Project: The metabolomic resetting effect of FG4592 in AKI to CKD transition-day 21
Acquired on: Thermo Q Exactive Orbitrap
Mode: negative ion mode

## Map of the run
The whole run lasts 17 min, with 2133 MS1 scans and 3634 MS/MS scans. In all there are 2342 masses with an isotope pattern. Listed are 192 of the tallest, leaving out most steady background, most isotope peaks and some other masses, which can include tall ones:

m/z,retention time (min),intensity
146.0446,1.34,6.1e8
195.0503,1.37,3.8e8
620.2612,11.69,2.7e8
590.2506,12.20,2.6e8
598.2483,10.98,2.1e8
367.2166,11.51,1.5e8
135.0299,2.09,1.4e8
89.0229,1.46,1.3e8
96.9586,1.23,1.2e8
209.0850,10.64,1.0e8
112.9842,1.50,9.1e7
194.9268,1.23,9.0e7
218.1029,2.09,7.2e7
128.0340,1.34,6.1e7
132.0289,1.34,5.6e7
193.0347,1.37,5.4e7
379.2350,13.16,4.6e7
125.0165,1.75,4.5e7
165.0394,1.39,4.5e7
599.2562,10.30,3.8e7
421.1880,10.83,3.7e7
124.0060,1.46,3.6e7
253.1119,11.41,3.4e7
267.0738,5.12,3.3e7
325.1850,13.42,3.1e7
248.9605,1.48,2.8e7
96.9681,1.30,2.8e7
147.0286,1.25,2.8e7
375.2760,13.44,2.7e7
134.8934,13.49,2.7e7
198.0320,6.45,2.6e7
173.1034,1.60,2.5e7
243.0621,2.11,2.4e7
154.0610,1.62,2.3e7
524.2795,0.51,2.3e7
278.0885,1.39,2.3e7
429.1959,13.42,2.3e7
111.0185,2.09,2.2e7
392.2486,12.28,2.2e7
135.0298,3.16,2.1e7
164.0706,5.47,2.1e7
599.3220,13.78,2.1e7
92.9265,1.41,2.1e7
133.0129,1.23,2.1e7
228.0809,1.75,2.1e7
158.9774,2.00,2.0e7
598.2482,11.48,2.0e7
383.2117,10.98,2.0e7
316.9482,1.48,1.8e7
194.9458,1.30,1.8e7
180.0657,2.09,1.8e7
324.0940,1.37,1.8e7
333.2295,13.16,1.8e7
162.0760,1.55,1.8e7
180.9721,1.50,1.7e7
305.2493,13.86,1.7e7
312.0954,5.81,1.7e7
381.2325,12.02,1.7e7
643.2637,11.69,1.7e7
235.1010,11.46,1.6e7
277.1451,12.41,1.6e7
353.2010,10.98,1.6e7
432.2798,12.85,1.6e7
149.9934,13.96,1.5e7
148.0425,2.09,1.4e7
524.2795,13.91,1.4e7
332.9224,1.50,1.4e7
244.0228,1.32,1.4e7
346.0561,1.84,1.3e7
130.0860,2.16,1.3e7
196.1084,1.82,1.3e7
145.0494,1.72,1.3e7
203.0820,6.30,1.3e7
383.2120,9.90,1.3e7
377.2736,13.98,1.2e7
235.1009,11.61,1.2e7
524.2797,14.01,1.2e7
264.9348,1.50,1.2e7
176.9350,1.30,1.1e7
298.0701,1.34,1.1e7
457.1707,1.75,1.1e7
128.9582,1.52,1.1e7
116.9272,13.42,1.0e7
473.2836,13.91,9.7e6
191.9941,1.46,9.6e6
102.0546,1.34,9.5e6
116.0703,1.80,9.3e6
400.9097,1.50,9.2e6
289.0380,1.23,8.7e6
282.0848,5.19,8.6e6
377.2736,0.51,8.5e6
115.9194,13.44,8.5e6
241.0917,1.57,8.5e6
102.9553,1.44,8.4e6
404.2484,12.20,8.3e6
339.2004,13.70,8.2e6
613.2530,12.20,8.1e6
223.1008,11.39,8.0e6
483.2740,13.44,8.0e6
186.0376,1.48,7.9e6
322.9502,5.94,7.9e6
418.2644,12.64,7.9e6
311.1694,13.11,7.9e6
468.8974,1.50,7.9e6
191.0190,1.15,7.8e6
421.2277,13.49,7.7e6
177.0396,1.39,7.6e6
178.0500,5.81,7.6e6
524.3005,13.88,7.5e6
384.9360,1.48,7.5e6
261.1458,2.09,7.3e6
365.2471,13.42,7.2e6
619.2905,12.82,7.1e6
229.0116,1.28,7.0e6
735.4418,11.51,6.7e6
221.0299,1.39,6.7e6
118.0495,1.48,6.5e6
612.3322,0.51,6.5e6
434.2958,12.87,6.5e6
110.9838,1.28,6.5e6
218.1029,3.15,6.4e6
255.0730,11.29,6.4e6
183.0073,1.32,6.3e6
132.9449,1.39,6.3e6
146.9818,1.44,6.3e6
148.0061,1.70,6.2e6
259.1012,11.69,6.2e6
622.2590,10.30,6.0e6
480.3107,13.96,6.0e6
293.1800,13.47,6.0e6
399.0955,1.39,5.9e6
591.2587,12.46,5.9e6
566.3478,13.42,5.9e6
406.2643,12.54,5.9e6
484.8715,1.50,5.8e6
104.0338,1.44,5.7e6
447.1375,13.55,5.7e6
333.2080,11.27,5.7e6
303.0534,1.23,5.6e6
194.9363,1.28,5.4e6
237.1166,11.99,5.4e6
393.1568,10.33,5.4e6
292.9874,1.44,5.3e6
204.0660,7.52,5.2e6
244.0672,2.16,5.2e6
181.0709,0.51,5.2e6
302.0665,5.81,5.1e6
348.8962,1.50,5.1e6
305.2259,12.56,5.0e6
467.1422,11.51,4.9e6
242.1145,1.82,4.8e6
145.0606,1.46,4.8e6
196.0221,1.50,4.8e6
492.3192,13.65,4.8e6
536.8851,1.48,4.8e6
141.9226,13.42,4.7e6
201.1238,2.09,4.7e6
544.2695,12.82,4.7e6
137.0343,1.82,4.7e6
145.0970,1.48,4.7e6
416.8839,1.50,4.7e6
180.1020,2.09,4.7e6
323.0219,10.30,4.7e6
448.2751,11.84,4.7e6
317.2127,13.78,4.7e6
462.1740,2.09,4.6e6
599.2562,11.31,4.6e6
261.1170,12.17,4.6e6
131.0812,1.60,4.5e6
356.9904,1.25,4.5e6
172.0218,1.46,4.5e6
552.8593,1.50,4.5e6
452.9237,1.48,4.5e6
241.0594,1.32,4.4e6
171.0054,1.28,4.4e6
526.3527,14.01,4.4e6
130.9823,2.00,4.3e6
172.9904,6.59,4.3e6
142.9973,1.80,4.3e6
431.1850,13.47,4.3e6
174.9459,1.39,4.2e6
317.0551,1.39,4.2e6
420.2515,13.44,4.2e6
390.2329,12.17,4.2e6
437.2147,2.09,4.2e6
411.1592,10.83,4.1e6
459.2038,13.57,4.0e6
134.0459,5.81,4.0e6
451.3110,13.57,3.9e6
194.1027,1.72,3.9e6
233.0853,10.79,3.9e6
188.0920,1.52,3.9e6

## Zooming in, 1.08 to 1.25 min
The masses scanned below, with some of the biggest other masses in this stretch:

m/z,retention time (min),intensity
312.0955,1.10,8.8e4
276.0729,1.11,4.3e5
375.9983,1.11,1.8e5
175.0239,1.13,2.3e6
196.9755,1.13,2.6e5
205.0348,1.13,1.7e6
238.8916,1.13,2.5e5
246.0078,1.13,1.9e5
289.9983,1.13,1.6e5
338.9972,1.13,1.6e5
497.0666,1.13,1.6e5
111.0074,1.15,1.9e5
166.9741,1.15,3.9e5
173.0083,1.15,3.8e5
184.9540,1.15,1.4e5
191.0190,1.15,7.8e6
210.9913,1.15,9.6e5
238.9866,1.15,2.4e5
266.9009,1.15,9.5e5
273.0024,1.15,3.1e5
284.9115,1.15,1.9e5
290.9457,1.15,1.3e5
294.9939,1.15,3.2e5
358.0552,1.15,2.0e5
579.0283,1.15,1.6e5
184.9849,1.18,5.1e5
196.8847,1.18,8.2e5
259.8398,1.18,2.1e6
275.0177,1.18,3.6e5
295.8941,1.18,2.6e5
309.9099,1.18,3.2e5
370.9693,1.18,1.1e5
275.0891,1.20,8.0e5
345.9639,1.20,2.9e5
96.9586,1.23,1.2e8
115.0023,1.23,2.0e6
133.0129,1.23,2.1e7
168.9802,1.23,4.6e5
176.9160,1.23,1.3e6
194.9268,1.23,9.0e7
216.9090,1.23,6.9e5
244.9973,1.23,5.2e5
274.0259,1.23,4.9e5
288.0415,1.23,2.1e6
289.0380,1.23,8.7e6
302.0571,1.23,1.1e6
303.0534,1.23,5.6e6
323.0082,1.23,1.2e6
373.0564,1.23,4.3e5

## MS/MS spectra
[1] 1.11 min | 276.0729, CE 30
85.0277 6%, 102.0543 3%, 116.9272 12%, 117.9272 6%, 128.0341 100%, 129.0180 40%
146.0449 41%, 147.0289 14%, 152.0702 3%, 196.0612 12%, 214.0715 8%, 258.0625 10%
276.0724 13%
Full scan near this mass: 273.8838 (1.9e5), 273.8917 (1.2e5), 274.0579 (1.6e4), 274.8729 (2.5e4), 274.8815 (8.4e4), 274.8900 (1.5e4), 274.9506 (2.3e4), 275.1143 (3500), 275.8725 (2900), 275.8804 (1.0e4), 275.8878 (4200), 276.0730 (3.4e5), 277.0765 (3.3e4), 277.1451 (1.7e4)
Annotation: Composition C10H14NO8-; not identified further. Confidence 0.99. Likely class: Carboxylic acids and derivatives.
Peaks:
276.0724 C10H14NO8- (precursor)
214.0715 C9H12NO5- loss of CH2O3
196.0612 C9H10NO4- loss of CH4O4
147.0289 C5H7O5-
146.0449 C5H8NO4-
129.0180 C5H5O4-
128.0341 C5H6NO3-
85.0277 C4H5O2-

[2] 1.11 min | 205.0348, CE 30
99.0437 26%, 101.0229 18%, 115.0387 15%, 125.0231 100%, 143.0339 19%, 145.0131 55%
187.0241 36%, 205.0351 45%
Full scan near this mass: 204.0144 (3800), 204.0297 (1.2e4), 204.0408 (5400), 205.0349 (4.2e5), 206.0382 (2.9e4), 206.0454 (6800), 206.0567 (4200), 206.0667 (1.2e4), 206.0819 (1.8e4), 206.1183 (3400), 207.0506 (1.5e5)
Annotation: Composition C7H9O7-; not identified further. Confidence 1.00. Likely class: Carboxylic acids and derivatives.
Peaks:
205.0351 C7H9O7- (precursor)
187.0241 C7H7O6- loss of H2O
145.0131 C5H5O5- loss of C2H4O2
143.0339 C6H7O4- loss of CH2O3
125.0231 C6H5O3- loss of CH4O4
115.0387 C5H7O3- loss of C2H2O4
101.0229 C4H5O3-
99.0437 C5H7O2-

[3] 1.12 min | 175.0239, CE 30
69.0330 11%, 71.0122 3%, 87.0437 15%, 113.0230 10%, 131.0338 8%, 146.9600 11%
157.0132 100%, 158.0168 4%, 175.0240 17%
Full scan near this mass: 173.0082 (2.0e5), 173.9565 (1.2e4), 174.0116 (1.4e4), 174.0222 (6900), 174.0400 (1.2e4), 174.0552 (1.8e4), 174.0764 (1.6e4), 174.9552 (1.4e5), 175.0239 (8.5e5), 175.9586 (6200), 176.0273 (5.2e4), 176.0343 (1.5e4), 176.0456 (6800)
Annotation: Tricarballylic acid, C6H8O6, [M-H]-, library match (level 2). SMILES O=C(O)CC(CC(=O)O)C(=O)O. Compound class: Carboxylic acids and derivatives.
Peaks:
175.0240 C6H7O6- (precursor)
157.0132 C6H5O5- loss of H2O
131.0338 C5H7O4- loss of CO2
113.0230 C5H5O3- loss of CH2O3
87.0437 C4H7O2- loss of C2O4
71.0122 C3H3O2-
69.0330 C4H5O-

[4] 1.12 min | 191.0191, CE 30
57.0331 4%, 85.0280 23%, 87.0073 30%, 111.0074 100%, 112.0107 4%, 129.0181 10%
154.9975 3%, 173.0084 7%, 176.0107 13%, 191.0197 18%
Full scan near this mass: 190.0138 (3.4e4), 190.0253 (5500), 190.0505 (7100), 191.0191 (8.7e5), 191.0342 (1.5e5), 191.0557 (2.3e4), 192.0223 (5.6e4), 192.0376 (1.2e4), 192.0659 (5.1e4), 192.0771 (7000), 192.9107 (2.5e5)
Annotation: Citric acid, C6H8O7, [M-H]-, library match (level 2). SMILES C(=O)(O)C(O)(CC(=O)O)CC(=O)O Stereochemistry is not determined. Class: Organic acids and derivatives > Carboxylic acids and derivatives.
Peaks:
191.0197 C6H7O7- (precursor)
173.0084 C6H5O6- loss of H2O
129.0181 C5H5O4- loss of CH2O3
111.0074 C5H3O3- loss of CH4O4
87.0073 C3H3O3-
85.0280 C4H5O2-
57.0331 C3H5O-

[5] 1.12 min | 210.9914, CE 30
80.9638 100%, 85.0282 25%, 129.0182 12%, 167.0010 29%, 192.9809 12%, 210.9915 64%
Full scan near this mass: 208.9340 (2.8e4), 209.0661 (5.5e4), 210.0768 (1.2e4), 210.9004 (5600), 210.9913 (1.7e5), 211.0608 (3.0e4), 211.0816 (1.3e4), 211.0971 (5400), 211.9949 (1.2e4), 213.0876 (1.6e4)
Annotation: C5H7O7S-; most likely C5H8O7S as [M-H]-. No structure assigned. Confidence 0.99.
Peaks:
210.9915 C5H7O7S- (precursor)
192.9809 C5H5O6S- loss of H2O
167.0010 C4H7O5S- loss of CO2
129.0182 C5H5O4- loss of H2O3S
85.0282 C4H5O2-
80.9638 HO3S-
Chance of each structure for C5H8O7S [M-H]-:
0.07 2-(sulfomethyl)butanedioic acid, O=C(O)CC(CS(=O)(=O)O)C(=O)O
0.06 3-sulfopentanedioic acid, O=C(O)CC(CC(=O)O)S(=O)(=O)O
0.87 other

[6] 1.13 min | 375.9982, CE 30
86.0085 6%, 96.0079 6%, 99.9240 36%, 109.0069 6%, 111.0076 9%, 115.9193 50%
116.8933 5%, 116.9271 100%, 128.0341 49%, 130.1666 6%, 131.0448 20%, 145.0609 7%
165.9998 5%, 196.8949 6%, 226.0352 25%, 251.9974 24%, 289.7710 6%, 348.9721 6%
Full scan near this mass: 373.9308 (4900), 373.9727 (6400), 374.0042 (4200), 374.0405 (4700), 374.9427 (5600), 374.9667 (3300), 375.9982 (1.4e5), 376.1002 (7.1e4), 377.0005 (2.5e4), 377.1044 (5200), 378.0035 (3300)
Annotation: Fragments with one fitting formula: 128.0341 C5H6NO3-, 111.0076 C5H3O3-. No formula scored well. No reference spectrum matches.

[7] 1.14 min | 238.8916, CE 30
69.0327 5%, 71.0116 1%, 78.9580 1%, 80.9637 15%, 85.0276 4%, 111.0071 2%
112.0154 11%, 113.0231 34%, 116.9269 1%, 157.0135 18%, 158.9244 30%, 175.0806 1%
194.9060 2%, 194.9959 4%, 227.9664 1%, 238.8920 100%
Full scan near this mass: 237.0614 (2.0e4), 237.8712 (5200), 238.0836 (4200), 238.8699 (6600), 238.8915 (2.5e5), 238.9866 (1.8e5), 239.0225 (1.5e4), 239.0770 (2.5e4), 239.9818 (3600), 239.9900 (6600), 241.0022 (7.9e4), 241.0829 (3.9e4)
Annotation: Mass differences fit HPO3 to 158.9244. No formula scored well. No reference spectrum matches.

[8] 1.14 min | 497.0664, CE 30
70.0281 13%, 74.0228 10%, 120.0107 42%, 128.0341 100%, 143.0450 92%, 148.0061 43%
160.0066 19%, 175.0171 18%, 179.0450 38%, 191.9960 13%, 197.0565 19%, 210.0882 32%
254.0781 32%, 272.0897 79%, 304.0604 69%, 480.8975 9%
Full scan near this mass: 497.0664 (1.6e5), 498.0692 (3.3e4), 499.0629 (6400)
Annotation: Fragments with one fitting formula: 128.0341 C5H6NO3-, 74.0228 C2H4NO2-, 70.0281 C3H4NO-. Candidate ion formulas, none certain: C20H21N2O9S2-, score 0.09. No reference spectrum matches.

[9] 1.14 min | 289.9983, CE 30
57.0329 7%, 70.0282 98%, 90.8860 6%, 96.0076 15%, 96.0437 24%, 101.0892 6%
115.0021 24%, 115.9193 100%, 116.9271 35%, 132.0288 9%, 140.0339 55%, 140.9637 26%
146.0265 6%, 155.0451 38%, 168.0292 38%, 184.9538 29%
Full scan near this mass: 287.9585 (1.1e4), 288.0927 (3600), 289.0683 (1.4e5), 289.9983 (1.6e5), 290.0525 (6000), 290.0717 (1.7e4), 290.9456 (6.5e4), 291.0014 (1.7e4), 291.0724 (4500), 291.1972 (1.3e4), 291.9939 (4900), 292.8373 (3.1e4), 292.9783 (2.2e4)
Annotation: Fragments with one fitting formula: 140.0339 C6H6NO3-, 115.0021 C4H3O4-, 70.0282 C3H4NO-, 57.0329 C3H5O-. No formula scored well. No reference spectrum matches.

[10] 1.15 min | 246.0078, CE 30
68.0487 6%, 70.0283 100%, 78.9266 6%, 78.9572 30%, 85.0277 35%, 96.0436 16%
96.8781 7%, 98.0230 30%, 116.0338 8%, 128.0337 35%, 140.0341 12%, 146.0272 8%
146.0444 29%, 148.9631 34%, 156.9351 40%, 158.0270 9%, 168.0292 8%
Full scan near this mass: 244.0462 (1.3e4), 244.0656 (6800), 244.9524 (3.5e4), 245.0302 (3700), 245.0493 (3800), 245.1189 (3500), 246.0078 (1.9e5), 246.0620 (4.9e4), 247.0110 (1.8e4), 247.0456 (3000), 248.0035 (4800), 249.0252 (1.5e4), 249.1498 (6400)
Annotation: Fragments with one fitting formula: 140.0341 C6H6NO3-, 116.0338 C4H6NO3-, 70.0283 C3H4NO-. No formula scored well. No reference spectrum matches.

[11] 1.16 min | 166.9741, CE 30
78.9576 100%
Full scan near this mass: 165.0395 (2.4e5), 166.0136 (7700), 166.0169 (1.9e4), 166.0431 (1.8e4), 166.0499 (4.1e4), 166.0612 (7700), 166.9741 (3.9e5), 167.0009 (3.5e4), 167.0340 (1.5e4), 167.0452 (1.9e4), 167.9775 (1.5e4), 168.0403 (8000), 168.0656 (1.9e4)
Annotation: C3H4O6P-; most likely C3H5O6P as [M-H]-. No structure assigned. Confidence 0.93.
Peaks:
78.9576 O3P- loss of C3H4O3
Chance of each structure for C3H5O6P [M-H]-:
0.14 Phosphoenolpyruvate, C=C(OP(=O)(O)O)C(=O)O
0.05 phosphono 2-hydroxyprop-2-enoate, C=C(O)C(=O)OP(=O)(O)O
0.05 Phosphonopyruvate, O=C(O)C(=O)CP(=O)(O)O
0.76 other

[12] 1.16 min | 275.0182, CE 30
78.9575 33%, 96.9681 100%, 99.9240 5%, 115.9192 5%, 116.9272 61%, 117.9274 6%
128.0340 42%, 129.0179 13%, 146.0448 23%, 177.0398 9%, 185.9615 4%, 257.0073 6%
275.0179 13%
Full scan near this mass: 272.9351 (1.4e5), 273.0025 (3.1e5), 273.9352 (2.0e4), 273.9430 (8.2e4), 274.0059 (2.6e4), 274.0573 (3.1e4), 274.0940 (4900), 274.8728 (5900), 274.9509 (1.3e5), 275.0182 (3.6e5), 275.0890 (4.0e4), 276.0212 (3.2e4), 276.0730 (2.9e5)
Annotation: C6H12O10P-; most likely C6H13O10P as [M-H]-. No structure assigned. Confidence 1.00. Likely class: Organooxygen compounds.
Peaks:
275.0179 C6H12O10P- (precursor)
177.0398 C6H9O6- loss of H3PO4
129.0179 C5H5O4-
96.9681 H2O4P-
78.9575 O3P-

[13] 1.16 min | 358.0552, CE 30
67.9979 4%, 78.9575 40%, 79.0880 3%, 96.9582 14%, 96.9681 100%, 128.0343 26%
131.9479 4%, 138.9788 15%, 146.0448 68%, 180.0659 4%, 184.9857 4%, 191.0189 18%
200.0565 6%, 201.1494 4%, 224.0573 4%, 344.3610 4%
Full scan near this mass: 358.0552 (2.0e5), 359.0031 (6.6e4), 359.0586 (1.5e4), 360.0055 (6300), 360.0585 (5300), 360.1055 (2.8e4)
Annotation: Fragments with one fitting formula: 128.0343 C5H6NO3-. No formula scored well. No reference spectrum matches.

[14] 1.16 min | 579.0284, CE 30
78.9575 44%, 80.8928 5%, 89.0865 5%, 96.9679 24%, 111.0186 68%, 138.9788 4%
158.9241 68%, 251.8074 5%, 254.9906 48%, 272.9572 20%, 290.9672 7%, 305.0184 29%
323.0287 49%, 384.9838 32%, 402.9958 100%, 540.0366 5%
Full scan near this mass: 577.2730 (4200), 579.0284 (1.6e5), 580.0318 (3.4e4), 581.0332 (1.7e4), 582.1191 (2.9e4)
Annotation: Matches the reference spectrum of Uridine 5'-diphosphoglucuronic acid. Formula C15H22N2O18P2, ion [M-H]-, structure O=C(O)C1OC(OP(=O)(O)OP(=O)(O)OCC2OC(n3ccc(=O)[nH]c3=O)C(O)C2O)C(O)C(O)C1O. A positional isomer or stereoisomer could give the same spectrum.
Peaks:
138.9788 C2H4O5P-
111.0186 C4H3N2O2-
96.9679 H2O4P-
78.9575 O3P-

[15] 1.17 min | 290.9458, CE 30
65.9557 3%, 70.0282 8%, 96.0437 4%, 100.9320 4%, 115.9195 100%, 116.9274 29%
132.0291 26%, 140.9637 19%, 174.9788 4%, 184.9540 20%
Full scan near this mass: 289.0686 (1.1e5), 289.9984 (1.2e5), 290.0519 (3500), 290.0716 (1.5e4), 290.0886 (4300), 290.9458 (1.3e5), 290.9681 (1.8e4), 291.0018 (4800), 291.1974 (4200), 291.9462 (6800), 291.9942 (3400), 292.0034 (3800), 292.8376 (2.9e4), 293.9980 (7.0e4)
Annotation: Reads as inorganic or metal-containing ion. Confidence 0.80.

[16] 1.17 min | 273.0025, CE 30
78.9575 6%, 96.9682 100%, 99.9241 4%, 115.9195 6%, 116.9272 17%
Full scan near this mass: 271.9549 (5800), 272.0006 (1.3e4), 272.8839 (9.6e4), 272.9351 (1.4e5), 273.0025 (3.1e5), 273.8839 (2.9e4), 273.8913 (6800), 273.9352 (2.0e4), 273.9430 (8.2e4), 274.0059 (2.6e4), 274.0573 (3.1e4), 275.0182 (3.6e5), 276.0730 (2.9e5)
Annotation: C6H10O10P-; most likely C6H11O10P as [M-H]-. No structure assigned. Confidence 0.71.
Peaks:
96.9682 H2O4P-
78.9575 O3P-
Chance of each structure for C6H11O10P [M-H]-:
0.08 2,3,4-trihydroxy-6-oxo-5-phosphonooxyhexanoic acid, O=CC(OP(=O)(O)O)C(O)C(O)C(O)C(=O)O
0.08 glucuronic acid 1-phosphate, O=C(O)C1OC(OP(=O)(O)O)C(O)C(O)C1O
0.06 3,4,5-trihydroxy-6-oxo-2-phosphonooxyhexanoic acid, O=CC(O)C(O)C(O)C(OP(=O)(O)O)C(=O)O
0.06 4,5,6-trihydroxy-3-phosphonooxyoxane-2-carboxylic acid, O=C(O)C1OC(O)C(O)C(O)C1OP(=O)(O)O
0.06 6-phospho-2-dehydro-gluconate, O=C(O)C(=O)C(O)C(O)C(O)COP(=O)(O)O
0.66 other

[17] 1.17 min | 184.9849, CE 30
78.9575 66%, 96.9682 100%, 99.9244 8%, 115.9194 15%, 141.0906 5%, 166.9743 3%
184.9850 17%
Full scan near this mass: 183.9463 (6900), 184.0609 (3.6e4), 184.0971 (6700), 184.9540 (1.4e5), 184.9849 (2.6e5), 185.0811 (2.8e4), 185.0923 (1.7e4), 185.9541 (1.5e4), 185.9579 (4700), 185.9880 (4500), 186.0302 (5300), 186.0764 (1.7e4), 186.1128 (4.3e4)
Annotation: [M-H]- of C3H7O7P; best candidate, uncertain: 3-phosphoglyceric acid, O=C(O)C(O)COP(=O)(O)O. Confidence 0.58.
Peaks:
184.9850 C3H6O7P- (precursor)
96.9682 H2O4P- loss of C3H4O3
78.9575 O3P-
Chance of each structure for C3H7O7P [M-H]-:
0.58 3-phosphoglyceric acid, O=C(O)C(O)COP(=O)(O)O
0.22 2-phosphoglyceric acid, O=C(O)C(CO)OP(=O)(O)O
0.03 phosphono 2,3-dihydroxypropanoate, O=C(OP(=O)(O)O)C(O)CO
0.17 other

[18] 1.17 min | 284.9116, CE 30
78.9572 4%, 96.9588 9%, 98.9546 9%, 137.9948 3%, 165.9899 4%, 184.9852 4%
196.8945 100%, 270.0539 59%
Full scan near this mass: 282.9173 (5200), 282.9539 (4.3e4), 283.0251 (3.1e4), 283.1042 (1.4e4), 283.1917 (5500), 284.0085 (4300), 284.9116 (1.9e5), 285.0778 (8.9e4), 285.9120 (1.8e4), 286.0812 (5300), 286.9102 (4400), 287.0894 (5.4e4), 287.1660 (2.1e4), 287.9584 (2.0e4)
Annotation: Reads as inorganic or metal-containing ion. A better scan would help confirm this. Confidence 0.78.

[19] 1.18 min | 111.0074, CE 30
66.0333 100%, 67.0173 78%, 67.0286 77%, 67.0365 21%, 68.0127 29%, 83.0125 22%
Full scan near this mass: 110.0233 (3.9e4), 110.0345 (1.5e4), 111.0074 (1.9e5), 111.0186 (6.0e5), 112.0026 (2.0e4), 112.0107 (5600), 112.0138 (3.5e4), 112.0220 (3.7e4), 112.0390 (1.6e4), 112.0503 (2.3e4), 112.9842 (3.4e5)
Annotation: Composition C5H3O3-; not identified further. A better scan would help confirm this. The spectrum may be mixed.

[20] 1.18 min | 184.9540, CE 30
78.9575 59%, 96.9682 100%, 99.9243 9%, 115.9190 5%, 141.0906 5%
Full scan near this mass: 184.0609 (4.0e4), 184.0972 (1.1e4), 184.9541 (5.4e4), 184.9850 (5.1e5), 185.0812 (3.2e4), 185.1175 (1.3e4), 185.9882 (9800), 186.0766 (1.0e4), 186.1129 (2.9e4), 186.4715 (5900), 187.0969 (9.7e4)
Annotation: Reads as inorganic or metal-containing ion. Confidence 0.65. The spectrum may be mixed.

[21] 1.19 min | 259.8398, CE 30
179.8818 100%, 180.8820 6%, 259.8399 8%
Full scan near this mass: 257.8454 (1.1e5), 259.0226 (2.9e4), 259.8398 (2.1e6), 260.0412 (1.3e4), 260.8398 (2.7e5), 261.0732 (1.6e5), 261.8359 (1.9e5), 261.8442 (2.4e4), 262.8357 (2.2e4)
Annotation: Reads as inorganic or metal-containing ion. Confidence 0.80.

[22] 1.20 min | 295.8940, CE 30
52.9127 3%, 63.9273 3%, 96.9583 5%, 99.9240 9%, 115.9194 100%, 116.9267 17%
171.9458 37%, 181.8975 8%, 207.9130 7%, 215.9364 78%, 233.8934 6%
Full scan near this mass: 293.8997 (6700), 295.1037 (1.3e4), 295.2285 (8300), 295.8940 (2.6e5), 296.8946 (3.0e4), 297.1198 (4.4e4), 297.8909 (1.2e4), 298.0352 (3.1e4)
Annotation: Reads as inorganic or metal-containing ion. Confidence 0.80.

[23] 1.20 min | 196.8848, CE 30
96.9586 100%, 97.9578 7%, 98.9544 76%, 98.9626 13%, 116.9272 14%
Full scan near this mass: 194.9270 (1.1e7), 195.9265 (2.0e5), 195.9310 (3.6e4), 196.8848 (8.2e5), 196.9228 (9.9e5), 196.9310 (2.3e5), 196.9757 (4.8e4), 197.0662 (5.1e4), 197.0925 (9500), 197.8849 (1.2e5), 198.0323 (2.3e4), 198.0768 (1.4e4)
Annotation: Reads as inorganic or metal-containing ion. Confidence 0.80. The spectrum may be mixed.

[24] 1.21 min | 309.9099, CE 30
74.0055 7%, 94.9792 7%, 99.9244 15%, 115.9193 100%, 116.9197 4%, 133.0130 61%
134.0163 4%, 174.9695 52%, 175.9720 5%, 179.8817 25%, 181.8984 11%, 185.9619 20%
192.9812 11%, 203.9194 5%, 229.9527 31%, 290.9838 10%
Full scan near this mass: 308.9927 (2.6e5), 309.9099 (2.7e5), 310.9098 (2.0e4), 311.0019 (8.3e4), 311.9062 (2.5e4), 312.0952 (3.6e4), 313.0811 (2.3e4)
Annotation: Reads as inorganic or metal-containing ion. Confidence 0.65.

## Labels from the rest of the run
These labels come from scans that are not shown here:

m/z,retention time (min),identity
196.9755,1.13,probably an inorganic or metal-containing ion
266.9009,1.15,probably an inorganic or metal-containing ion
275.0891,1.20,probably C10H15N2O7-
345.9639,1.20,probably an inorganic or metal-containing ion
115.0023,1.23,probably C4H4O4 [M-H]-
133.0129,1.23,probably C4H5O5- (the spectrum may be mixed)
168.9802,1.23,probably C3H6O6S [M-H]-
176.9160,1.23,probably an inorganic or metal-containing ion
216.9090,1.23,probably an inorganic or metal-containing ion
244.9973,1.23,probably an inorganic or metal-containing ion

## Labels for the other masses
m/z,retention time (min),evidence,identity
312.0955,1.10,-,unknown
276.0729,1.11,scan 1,C10H14NO8-
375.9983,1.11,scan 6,unknown
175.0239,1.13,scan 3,"putatively Tricarballylic acid, C6H8O6 [M-H]-"
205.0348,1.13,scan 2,C7H9O7-
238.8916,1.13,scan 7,unknown
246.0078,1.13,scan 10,unknown
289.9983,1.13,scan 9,unknown
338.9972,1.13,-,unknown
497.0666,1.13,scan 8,unknown
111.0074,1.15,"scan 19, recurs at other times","probably C5H3O3- (the spectrum may be mixed) (perhaps background, or a peak's tail)"
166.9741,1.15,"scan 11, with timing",probably [M-H-H2O]- of the molecule that gives 184.9849 (tentatively 3-phosphoglyceric acid)
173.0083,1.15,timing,probably [M-H-H2O]- of the molecule that gives 191.0190 (putatively Citric acid)
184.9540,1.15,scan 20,probably an inorganic or metal-containing ion
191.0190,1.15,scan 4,"putatively Citric acid, C6H8O7 [M-H]-"
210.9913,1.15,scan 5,probably C5H8O7S [M-H]-
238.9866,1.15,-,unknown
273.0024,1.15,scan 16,probably C6H11O10P [M-H]-
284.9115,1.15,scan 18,probably an inorganic or metal-containing ion
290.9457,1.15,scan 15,probably an inorganic or metal-containing ion
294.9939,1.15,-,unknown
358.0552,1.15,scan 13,unknown
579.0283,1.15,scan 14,"putatively Uridine 5'-diphosphoglucuronic acid or an isomer, C15H22N2O18P2 [M-H]-"
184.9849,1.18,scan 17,"tentatively 3-phosphoglyceric acid, C3H7O7P [M-H]-"
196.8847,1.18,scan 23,probably an inorganic or metal-containing ion
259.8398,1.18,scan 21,probably an inorganic or metal-containing ion
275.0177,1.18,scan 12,probably C6H13O10P [M-H]-
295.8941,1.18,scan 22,probably an inorganic or metal-containing ion
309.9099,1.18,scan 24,probably an inorganic or metal-containing ion
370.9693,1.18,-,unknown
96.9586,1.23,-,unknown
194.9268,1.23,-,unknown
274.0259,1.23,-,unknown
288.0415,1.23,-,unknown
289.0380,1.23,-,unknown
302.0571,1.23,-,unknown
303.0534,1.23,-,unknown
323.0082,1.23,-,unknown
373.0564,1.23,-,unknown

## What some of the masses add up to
- At 1.15 min, 2 masses probably come from one molecule, putatively Citric acid (C6H8O7): 191.0190 [M-H]- and 173.0083 [M-H-H2O]-.
- At 1.18 min, 2 masses probably come from one molecule, tentatively 3-phosphoglyceric acid (C3H7O7P): 184.9849 [M-H]- and 166.9741 [M-H-H2O]-.